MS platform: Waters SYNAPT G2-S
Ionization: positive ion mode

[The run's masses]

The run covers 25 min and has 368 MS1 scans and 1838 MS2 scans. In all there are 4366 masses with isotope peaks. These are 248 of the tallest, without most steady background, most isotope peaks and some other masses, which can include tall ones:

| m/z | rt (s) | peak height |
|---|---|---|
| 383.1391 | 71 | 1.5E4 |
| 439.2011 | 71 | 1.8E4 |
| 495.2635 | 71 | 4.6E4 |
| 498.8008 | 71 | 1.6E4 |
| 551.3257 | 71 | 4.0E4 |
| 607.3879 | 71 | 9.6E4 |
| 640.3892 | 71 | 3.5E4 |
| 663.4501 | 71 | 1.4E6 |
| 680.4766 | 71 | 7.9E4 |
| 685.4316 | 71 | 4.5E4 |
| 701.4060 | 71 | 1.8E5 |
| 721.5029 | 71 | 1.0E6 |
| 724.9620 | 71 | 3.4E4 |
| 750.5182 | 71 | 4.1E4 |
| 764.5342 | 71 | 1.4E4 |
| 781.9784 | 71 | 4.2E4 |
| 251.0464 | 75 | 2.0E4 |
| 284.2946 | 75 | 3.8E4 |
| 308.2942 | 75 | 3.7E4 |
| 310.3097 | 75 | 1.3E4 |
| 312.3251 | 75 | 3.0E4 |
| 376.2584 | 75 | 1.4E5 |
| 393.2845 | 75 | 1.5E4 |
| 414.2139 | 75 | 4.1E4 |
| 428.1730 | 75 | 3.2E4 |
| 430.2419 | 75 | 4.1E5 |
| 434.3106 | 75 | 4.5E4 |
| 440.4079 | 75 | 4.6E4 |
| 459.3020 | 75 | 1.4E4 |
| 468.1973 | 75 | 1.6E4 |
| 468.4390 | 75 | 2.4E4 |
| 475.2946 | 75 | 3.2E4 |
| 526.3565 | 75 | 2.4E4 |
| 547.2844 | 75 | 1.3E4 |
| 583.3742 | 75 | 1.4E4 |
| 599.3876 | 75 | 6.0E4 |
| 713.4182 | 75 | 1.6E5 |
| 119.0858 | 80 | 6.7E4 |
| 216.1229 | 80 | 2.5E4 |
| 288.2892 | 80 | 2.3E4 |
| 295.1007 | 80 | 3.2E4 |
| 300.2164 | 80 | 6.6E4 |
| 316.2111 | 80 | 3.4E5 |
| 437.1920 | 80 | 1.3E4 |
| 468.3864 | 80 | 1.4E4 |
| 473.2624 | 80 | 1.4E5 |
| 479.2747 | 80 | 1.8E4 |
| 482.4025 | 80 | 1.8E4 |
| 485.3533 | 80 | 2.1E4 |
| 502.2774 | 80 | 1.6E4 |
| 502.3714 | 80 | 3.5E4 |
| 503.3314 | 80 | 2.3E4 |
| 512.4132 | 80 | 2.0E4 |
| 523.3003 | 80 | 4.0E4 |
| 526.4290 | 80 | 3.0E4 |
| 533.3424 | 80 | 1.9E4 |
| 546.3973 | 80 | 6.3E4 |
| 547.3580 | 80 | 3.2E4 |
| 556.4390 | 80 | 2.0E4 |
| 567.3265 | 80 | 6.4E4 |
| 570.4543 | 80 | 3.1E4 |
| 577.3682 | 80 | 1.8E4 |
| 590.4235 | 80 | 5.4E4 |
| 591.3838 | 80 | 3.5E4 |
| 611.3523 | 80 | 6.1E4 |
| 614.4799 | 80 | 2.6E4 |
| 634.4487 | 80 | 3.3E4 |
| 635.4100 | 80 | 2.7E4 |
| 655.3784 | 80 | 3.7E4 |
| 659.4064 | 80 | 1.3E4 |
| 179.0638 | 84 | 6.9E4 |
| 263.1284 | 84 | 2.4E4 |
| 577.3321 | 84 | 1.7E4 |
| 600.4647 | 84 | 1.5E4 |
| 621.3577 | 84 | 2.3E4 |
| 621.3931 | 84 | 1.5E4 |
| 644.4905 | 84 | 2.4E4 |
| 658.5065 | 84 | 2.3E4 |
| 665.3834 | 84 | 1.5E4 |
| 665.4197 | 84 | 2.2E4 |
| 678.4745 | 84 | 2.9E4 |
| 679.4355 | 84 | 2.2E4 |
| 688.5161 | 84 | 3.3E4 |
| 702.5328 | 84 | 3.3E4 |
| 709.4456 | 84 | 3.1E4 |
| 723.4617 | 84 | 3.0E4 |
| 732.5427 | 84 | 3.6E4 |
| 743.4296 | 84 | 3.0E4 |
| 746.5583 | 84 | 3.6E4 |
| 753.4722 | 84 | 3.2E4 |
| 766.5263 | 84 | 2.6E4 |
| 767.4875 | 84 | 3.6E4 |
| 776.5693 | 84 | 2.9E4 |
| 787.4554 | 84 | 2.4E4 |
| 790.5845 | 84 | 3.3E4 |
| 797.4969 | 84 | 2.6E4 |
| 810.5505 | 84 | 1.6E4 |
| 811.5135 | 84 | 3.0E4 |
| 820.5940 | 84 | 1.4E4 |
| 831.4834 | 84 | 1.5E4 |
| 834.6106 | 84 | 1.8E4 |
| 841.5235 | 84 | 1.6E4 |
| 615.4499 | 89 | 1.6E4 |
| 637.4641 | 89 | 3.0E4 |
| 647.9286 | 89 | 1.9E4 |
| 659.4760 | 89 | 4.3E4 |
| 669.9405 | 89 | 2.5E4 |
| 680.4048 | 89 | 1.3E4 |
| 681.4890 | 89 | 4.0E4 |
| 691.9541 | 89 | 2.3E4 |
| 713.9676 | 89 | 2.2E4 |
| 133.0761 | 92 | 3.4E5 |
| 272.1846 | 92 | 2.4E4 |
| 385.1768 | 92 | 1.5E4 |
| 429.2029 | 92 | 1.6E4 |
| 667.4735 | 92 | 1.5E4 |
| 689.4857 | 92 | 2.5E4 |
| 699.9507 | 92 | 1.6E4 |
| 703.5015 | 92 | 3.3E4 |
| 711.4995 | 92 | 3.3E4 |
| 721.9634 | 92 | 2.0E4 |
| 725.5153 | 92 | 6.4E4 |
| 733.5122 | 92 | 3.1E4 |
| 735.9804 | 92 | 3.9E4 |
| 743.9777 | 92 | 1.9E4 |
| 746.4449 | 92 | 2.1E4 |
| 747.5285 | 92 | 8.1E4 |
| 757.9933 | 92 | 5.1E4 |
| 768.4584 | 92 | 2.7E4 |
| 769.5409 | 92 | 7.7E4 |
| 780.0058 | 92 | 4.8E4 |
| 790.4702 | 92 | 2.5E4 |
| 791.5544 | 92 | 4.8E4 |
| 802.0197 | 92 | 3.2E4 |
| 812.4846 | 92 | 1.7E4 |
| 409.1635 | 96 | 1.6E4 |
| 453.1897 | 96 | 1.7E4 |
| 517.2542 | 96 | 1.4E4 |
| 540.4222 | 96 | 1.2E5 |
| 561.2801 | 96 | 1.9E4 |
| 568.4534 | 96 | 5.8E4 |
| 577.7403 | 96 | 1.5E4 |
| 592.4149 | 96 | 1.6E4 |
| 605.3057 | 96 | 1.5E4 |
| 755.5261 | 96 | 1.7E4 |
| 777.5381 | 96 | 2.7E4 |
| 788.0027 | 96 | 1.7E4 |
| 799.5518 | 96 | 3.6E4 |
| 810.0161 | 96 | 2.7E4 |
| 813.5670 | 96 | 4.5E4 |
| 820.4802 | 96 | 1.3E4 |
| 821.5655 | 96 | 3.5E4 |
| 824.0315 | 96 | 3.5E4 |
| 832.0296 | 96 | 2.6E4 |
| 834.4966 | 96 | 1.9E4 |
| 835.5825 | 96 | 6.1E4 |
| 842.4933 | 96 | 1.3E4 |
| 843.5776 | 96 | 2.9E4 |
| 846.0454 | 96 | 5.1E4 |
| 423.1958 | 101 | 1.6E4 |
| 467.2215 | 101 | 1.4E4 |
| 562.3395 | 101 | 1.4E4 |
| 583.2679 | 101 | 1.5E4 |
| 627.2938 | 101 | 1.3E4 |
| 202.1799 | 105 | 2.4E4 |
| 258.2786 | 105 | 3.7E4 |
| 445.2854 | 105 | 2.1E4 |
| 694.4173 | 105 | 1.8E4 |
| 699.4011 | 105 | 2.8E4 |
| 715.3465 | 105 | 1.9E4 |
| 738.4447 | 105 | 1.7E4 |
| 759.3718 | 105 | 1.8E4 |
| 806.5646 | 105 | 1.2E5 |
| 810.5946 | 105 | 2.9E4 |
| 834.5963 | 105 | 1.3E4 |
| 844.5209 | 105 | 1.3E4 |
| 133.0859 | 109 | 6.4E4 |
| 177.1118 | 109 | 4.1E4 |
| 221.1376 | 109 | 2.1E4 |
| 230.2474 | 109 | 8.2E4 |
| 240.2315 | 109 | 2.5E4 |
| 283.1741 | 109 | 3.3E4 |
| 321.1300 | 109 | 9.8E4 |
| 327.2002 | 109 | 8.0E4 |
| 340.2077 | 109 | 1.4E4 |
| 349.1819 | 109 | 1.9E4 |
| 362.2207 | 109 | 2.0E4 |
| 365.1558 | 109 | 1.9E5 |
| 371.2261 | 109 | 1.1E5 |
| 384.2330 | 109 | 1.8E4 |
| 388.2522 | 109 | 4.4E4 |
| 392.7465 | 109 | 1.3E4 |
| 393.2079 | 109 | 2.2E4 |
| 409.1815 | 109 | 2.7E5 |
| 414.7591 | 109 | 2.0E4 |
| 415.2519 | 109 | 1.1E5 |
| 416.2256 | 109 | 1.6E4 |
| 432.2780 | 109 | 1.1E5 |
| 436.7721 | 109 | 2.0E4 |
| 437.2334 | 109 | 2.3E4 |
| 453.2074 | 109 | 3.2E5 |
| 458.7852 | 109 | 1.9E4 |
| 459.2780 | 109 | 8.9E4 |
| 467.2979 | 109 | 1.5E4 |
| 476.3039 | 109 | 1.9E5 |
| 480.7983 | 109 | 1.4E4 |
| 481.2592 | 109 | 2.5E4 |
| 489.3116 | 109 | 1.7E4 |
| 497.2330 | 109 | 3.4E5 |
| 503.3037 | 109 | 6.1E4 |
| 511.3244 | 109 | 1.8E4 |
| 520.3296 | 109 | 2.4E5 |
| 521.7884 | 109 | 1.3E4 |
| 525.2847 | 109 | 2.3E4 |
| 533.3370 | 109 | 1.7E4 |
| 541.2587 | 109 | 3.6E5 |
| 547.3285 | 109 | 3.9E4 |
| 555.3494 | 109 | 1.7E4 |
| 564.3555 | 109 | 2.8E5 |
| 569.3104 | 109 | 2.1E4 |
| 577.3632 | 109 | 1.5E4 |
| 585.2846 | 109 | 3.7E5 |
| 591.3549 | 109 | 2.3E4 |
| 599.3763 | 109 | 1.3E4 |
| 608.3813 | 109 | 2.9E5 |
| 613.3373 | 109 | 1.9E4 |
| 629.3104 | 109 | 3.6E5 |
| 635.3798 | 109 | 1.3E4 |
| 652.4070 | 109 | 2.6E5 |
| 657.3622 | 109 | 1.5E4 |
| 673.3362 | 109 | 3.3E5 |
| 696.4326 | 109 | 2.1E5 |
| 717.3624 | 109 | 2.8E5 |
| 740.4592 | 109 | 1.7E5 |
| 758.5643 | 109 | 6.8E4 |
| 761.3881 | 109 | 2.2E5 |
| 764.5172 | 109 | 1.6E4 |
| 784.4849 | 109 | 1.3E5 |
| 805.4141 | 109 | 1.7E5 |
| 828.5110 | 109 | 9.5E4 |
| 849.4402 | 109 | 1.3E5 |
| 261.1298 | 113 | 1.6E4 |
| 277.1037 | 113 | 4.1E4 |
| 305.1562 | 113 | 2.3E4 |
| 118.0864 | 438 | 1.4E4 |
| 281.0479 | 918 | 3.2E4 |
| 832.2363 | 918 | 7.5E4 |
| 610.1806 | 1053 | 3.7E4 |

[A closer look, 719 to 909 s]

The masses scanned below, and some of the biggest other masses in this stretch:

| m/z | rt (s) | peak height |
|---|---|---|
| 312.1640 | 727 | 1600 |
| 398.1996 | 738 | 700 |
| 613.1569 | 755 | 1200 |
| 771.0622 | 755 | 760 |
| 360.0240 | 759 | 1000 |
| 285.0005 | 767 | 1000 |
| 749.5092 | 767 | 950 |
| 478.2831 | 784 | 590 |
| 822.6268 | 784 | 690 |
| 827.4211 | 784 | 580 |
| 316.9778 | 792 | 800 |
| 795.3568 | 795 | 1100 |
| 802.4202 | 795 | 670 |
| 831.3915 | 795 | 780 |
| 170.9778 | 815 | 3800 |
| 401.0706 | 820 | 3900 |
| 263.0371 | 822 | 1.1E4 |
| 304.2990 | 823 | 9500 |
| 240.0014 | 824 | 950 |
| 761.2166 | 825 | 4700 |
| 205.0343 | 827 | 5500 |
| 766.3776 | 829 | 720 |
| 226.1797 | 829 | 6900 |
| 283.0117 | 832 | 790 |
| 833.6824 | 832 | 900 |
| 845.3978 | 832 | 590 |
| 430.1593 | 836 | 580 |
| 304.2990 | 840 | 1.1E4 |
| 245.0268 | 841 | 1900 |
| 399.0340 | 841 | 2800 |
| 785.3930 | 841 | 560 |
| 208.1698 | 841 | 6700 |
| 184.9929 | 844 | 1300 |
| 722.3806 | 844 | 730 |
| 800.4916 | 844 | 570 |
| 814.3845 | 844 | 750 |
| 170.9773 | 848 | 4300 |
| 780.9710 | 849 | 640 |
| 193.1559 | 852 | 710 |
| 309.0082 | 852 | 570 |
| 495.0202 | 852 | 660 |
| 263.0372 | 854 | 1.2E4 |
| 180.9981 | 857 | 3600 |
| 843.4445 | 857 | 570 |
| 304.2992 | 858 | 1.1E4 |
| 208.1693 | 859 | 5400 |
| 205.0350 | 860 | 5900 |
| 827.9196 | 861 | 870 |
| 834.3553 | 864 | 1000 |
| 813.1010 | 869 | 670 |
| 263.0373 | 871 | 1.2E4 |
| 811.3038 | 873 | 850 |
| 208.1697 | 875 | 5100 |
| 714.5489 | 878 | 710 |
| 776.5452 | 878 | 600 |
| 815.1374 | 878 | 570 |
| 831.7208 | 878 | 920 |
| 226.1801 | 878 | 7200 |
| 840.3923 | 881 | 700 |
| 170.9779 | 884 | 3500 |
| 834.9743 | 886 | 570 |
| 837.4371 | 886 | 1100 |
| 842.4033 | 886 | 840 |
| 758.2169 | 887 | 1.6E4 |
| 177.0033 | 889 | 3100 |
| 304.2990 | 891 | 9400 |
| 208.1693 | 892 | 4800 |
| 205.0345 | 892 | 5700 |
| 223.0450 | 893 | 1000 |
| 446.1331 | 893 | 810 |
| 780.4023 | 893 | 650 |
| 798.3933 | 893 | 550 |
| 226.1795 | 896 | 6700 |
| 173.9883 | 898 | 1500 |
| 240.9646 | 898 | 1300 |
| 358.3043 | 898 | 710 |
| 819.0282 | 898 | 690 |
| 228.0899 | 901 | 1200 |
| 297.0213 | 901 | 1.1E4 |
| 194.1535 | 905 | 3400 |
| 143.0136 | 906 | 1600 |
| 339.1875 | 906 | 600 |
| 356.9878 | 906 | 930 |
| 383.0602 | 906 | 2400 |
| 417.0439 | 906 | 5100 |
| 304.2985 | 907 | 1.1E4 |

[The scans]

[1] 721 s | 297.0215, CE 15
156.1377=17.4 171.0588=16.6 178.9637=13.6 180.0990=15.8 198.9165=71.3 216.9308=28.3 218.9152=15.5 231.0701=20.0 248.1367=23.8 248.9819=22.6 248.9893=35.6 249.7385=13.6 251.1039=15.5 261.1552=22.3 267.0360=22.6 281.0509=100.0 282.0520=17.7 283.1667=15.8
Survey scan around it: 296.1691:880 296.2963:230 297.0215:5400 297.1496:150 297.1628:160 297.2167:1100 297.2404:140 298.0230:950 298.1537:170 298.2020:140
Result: No confident match or formula.

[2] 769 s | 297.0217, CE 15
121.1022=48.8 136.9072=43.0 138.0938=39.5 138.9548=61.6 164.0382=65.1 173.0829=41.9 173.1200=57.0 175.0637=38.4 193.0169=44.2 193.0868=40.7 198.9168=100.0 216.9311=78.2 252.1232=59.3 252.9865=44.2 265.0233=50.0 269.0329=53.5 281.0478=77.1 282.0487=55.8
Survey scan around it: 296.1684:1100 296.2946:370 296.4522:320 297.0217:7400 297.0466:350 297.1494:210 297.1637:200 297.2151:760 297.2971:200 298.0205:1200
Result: Unassigned.

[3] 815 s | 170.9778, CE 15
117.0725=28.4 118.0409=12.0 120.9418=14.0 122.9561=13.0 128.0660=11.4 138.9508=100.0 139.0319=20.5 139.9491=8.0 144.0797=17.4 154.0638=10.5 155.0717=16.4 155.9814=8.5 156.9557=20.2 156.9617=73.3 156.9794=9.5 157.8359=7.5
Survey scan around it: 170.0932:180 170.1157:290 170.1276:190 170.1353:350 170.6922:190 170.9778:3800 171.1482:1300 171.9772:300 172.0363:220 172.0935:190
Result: Likely inorganic or metal-containing ion. (p = 0.80) The spectrum may be mixed.

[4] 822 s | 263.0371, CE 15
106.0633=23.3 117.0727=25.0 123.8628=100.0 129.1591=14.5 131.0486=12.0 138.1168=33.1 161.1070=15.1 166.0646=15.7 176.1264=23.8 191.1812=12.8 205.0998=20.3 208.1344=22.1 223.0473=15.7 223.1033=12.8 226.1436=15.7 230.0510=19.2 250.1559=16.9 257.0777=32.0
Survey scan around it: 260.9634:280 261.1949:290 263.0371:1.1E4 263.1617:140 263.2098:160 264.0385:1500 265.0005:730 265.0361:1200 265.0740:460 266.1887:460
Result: Not annotated.

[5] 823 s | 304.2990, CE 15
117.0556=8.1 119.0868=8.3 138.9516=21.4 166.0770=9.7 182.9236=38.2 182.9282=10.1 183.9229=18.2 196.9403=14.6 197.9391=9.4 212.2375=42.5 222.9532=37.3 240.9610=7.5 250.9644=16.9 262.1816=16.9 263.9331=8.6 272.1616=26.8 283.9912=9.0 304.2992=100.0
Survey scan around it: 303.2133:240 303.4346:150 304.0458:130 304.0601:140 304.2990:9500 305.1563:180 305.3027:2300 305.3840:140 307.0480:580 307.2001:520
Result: Best ion formula, uncertain: C21H38N+. Much of the strong signal is not assigned to this ion.

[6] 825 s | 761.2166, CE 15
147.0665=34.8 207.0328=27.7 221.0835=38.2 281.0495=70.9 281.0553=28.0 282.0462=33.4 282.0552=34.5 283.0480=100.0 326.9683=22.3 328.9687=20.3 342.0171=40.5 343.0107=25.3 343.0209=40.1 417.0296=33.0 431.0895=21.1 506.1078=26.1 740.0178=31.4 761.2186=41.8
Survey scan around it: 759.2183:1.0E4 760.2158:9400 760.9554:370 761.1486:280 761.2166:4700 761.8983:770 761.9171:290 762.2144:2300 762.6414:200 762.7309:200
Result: Likely siloxane background ion. A better scan would help confirm this. (p = 0.93)

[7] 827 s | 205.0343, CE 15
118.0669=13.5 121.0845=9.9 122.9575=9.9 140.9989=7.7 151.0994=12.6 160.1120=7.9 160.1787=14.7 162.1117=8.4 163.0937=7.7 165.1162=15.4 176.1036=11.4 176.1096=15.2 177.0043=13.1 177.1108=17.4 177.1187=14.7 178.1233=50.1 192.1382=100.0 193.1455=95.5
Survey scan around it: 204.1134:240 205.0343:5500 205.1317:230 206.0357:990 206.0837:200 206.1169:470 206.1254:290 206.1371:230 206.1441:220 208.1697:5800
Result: Neutral losses: C2H4 to 177.0043.

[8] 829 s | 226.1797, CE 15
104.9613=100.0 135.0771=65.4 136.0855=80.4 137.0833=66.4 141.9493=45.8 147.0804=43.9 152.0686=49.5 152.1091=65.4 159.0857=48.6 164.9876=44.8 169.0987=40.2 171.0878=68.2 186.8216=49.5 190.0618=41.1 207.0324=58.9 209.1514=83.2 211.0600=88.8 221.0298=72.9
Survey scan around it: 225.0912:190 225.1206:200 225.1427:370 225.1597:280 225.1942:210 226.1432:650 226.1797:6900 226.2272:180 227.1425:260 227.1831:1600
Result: Best ion formula, uncertain: C13H24NO2+. Much of the strong signal is not assigned to this ion.

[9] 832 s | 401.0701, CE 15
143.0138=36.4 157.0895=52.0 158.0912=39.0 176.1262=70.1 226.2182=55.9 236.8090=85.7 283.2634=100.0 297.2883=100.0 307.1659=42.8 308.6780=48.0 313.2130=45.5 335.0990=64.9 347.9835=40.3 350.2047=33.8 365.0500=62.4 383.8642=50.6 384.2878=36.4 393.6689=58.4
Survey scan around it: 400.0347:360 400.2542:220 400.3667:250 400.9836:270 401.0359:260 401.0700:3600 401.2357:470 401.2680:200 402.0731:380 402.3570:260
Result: Neutral losses: 2 H2O to 365.0500. The spectrum may be mixed.

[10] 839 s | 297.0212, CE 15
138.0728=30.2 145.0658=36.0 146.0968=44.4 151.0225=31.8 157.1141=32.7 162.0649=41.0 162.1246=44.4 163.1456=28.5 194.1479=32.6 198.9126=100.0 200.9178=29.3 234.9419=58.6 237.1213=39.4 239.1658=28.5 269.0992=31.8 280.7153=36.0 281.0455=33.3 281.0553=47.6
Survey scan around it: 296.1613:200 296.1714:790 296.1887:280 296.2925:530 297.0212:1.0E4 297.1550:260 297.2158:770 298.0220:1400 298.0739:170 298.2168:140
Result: Not annotated.

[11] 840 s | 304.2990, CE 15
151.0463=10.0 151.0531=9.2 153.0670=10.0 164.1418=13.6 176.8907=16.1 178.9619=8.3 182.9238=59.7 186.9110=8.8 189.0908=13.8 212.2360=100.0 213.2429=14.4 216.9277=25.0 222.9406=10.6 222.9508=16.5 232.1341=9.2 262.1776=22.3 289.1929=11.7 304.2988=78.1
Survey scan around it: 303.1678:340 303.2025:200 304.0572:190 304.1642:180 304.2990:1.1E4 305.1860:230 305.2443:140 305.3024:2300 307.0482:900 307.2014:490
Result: Best ion formula, uncertain: C21H38N+. Much of the strong signal is not assigned to this ion.

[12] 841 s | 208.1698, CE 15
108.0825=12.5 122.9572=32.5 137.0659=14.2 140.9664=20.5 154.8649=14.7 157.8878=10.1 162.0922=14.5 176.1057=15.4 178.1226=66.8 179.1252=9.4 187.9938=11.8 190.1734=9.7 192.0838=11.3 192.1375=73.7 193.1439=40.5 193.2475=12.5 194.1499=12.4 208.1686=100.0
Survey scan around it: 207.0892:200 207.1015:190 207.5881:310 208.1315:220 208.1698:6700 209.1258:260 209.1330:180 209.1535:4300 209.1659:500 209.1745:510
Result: Best ion formula, uncertain: C13H22NO+. A better scan would help confirm this.

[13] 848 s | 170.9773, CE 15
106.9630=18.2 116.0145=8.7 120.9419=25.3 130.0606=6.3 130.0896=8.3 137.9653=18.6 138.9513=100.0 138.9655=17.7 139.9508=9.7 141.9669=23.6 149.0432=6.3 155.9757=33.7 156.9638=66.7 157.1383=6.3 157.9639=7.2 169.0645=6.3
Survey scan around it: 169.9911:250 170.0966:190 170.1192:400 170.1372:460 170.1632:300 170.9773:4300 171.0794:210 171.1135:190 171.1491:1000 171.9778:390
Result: Likely inorganic or metal-containing ion. (p = 0.80) The spectrum may be mixed.

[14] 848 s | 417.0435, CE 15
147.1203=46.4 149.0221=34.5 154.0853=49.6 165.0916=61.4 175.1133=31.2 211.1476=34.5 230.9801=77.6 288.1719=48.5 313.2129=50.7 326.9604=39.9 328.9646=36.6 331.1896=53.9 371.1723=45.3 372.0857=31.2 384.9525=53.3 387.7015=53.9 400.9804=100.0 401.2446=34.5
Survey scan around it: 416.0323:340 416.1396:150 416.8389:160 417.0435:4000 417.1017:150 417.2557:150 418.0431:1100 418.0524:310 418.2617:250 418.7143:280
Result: No confident match or formula.

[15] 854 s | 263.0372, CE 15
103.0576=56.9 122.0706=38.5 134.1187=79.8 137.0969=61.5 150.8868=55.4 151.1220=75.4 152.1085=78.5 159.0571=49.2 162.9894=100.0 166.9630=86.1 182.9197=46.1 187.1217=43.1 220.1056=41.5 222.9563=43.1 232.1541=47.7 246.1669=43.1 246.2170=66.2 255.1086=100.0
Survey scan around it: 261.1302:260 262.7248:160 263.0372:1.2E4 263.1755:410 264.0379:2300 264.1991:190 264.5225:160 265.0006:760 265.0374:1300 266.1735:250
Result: No annotation.

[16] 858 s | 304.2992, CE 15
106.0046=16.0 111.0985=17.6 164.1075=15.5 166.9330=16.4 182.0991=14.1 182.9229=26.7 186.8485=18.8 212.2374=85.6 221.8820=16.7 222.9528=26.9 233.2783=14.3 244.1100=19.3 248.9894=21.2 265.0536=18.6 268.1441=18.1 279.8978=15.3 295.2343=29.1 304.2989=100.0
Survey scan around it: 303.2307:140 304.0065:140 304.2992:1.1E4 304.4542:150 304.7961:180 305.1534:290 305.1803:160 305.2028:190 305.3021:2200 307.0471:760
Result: Tentatively Benzododecinium, CCCCCCCCCCCC[N+](C)(C)Cc1ccccc1 or a related isomer (C21H38N, [M]+). Much of the strong signal is not assigned to this ion.

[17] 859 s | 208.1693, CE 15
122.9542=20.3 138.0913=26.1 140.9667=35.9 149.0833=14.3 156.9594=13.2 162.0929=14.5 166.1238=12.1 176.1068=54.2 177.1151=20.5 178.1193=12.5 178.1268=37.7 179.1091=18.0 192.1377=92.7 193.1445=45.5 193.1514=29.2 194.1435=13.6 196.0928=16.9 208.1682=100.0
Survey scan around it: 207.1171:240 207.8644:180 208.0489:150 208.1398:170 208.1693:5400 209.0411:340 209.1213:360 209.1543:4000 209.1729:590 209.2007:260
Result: Best ion formula, uncertain: C13H22NO+.

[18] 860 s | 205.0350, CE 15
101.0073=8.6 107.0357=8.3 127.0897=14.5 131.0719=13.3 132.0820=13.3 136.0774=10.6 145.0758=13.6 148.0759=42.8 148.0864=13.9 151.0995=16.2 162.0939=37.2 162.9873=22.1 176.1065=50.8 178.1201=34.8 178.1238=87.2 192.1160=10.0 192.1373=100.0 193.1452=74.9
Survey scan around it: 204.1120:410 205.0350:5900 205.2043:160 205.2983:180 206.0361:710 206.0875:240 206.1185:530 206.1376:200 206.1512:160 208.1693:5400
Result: Unknown.

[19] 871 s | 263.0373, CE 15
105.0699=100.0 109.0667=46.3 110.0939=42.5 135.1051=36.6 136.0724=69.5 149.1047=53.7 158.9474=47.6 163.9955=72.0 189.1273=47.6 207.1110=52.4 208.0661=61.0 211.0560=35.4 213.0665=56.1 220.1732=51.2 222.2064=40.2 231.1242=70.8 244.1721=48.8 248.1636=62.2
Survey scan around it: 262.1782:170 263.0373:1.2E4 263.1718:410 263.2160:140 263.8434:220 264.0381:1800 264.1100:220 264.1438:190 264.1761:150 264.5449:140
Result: Small ions: 105.0699 C8H9+.

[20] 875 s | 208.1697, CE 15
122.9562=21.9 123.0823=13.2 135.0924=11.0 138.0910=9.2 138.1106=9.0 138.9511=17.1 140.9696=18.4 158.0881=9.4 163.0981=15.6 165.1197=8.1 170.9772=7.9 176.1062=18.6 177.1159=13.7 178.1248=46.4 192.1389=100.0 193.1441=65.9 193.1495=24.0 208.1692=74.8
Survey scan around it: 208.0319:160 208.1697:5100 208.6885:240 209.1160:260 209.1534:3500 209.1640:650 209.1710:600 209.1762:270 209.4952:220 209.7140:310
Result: Best ion formula, uncertain: C13H22NO+. Much of the strong signal is not assigned to this ion.

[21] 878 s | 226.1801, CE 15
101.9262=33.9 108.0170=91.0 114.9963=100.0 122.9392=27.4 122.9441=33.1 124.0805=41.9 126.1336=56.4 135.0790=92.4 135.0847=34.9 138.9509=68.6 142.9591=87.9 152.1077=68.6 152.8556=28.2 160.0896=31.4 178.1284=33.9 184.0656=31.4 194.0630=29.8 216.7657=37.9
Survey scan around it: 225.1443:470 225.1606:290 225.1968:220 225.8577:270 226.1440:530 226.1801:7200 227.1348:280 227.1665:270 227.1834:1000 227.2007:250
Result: Best ion formula, uncertain: C13H24NO2+. A better scan would help confirm this. Much of the strong signal is not assigned to this ion.

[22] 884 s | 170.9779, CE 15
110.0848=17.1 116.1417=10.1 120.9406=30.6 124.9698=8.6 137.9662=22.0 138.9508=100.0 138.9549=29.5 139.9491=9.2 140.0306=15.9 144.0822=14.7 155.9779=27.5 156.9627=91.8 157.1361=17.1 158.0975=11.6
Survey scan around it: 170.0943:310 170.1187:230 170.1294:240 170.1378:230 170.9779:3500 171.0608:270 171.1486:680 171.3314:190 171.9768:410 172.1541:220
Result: Likely inorganic or metal-containing ion. (p = 0.80) The spectrum may be mixed.

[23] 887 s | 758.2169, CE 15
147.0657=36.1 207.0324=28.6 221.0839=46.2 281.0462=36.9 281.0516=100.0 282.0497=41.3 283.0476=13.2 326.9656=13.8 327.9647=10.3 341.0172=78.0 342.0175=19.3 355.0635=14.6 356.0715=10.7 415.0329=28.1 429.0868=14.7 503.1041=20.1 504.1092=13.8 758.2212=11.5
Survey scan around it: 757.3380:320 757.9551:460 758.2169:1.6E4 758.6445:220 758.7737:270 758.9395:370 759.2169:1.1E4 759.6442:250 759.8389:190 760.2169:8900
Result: Likely siloxane background ion. (p = 0.95)

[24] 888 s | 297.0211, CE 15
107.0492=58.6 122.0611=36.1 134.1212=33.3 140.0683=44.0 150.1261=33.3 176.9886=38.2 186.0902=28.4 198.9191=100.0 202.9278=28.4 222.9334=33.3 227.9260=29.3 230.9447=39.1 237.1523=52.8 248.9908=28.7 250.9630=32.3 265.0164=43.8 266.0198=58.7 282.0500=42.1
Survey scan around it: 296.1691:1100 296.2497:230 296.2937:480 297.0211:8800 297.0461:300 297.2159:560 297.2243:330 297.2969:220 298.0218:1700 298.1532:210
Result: No confident match or formula.

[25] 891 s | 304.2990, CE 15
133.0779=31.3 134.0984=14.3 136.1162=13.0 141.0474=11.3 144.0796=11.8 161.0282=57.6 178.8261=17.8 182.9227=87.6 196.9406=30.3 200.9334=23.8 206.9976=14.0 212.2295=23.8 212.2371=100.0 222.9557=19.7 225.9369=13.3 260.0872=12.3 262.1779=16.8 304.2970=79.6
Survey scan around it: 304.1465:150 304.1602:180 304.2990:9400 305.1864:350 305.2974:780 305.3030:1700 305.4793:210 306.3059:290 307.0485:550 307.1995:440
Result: Tentatively Benzododecinium, CCCCCCCCCCCC[N+](C)(C)Cc1ccccc1 or a related isomer (C21H38N, [M]+). Much of the strong signal is not assigned to this ion.

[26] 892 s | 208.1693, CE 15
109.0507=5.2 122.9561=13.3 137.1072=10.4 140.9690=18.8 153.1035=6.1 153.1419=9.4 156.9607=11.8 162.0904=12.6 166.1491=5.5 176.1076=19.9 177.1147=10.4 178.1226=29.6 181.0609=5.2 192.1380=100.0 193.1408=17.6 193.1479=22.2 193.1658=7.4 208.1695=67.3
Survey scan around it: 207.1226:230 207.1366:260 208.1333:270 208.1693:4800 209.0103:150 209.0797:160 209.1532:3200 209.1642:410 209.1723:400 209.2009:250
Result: Best ion formula, uncertain: C13H22NO+.

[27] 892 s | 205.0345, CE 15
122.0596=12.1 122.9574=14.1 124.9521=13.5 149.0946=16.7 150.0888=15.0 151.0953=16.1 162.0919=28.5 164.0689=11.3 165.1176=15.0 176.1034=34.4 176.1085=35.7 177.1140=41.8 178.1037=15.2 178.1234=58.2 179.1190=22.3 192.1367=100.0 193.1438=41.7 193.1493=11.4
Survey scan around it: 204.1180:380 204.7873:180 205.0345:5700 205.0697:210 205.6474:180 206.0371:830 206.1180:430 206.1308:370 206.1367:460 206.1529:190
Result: No annotation.

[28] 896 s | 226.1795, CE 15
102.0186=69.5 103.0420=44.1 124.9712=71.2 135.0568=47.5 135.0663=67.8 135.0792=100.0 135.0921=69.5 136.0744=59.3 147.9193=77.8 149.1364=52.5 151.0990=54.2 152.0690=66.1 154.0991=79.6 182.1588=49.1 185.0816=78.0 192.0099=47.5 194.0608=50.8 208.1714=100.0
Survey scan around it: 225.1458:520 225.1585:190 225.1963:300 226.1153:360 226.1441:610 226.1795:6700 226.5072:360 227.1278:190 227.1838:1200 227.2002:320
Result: Best ion formula, uncertain: C13H24NO2+. Much of the strong signal is not assigned to this ion.

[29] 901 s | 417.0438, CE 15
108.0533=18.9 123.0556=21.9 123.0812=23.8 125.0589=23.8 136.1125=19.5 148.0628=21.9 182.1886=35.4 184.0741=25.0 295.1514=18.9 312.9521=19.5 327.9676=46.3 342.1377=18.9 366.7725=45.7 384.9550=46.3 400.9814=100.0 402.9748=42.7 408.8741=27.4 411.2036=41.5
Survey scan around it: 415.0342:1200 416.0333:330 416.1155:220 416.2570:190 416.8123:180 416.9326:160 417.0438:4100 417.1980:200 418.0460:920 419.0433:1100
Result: Small ions: 136.1125 C9H14N+, 123.0812 C8H11O+.

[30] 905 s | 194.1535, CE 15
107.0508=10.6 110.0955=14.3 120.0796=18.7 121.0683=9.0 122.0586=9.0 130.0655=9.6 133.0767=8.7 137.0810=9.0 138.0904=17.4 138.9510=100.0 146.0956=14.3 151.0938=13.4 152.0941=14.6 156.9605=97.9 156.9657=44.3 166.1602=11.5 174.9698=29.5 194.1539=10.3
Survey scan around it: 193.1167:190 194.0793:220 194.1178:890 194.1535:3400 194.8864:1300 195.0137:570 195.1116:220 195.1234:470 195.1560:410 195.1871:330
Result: Best ion formula, uncertain: C12H20NO+. The call may need more than this one scan. Much of the strong signal is not assigned to this ion. The spectrum may be mixed.

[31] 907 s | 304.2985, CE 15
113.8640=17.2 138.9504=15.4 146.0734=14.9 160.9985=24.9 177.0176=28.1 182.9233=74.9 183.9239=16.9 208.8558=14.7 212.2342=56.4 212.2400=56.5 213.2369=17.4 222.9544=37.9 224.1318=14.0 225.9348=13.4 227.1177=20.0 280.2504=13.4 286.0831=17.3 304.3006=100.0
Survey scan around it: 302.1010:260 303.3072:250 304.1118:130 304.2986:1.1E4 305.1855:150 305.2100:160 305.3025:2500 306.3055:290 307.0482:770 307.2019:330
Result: Best ion formula, uncertain: C21H38N+. Much of the strong signal is not assigned to this ion.

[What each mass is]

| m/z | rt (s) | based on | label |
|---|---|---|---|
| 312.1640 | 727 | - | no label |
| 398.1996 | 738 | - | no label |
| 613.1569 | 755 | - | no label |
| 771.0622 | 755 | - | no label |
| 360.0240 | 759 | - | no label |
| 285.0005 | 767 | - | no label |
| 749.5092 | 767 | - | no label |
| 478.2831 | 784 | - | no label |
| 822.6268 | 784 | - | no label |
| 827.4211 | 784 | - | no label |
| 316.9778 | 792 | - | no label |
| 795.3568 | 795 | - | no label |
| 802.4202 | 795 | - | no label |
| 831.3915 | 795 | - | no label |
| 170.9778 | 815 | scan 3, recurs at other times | probably an inorganic or metal-containing ion (perhaps background, or a peak's tail) |
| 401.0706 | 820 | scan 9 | no label |
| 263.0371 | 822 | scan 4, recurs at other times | no label (perhaps background, or a peak's tail) |
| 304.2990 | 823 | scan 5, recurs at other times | tentatively C21H38N+ (the spectrum may be mixed) (perhaps background, or a peak's tail) |
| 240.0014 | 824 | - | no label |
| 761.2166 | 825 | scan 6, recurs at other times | probably a siloxane background ion (perhaps background, or a peak's tail) |
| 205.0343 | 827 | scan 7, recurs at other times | no label (perhaps background, or a peak's tail) |
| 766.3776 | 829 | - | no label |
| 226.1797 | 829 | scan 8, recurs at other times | tentatively C13H24NO2+ (the spectrum may be mixed) (perhaps background, or a peak's tail) |
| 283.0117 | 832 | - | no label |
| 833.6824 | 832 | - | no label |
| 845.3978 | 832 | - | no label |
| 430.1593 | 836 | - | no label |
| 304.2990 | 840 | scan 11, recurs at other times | tentatively C21H38N+ (the spectrum may be mixed) (perhaps background, or a peak's tail) |
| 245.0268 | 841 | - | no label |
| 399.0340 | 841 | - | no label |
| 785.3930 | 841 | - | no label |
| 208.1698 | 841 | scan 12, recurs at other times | tentatively C13H22NO+ (perhaps background, or a peak's tail) |
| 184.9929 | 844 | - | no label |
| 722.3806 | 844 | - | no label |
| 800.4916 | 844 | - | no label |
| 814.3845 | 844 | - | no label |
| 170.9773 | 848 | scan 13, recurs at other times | probably an inorganic or metal-containing ion (perhaps background, or a peak's tail) |
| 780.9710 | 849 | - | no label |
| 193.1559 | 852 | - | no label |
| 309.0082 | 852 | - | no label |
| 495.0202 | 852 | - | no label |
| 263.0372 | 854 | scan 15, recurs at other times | no label (perhaps background, or a peak's tail) |
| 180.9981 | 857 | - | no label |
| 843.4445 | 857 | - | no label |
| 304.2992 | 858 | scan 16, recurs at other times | tentatively Benzododecinium or an isomer, C21H38N [M]+ (the spectrum may be mixed), usually a lab contaminant (perhaps background, or a peak's tail) |
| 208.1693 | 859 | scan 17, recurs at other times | tentatively C13H22NO+ (perhaps background, or a peak's tail) |
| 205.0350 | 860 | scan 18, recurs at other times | no label (perhaps background, or a peak's tail) |
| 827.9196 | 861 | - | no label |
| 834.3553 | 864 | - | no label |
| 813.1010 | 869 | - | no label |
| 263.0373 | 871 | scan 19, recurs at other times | no label (perhaps background, or a peak's tail) |
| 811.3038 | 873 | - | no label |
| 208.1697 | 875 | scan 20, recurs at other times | tentatively C13H22NO+ (the spectrum may be mixed) (perhaps background, or a peak's tail) |
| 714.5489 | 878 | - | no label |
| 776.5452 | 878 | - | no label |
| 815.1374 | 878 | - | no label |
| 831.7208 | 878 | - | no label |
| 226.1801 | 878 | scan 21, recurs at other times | tentatively C13H24NO2+ (the spectrum may be mixed) (perhaps background, or a peak's tail) |
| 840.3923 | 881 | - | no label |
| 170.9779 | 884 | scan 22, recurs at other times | probably an inorganic or metal-containing ion (perhaps background, or a peak's tail) |
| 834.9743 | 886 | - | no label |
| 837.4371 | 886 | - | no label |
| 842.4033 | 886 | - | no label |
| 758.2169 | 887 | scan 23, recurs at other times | probably a siloxane background ion (perhaps background, or a peak's tail) |
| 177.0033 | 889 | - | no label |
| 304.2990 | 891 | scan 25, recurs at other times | tentatively Benzododecinium or an isomer, C21H38N [M]+ (the spectrum may be mixed), usually a lab contaminant (perhaps background, or a peak's tail) |
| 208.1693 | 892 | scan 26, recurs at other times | tentatively C13H22NO+ (perhaps background, or a peak's tail) |
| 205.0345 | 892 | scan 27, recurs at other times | no label (perhaps background, or a peak's tail) |
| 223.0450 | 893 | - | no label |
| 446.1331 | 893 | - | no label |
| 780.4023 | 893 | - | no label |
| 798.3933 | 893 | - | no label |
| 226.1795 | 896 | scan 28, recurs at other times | tentatively C13H24NO2+ (the spectrum may be mixed) (perhaps background, or a peak's tail) |
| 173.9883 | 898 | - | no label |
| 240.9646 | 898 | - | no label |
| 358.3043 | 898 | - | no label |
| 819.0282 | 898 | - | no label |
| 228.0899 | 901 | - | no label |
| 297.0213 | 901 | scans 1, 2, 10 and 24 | no label |
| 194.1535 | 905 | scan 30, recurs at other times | tentatively C12H20NO+ (the spectrum may be mixed) (perhaps background, or a peak's tail) |
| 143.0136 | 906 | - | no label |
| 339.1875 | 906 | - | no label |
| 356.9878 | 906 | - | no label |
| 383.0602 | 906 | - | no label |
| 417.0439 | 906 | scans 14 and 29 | no label |
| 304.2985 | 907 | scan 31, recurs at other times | tentatively C21H38N+ (the spectrum may be mixed) (perhaps background, or a peak's tail) |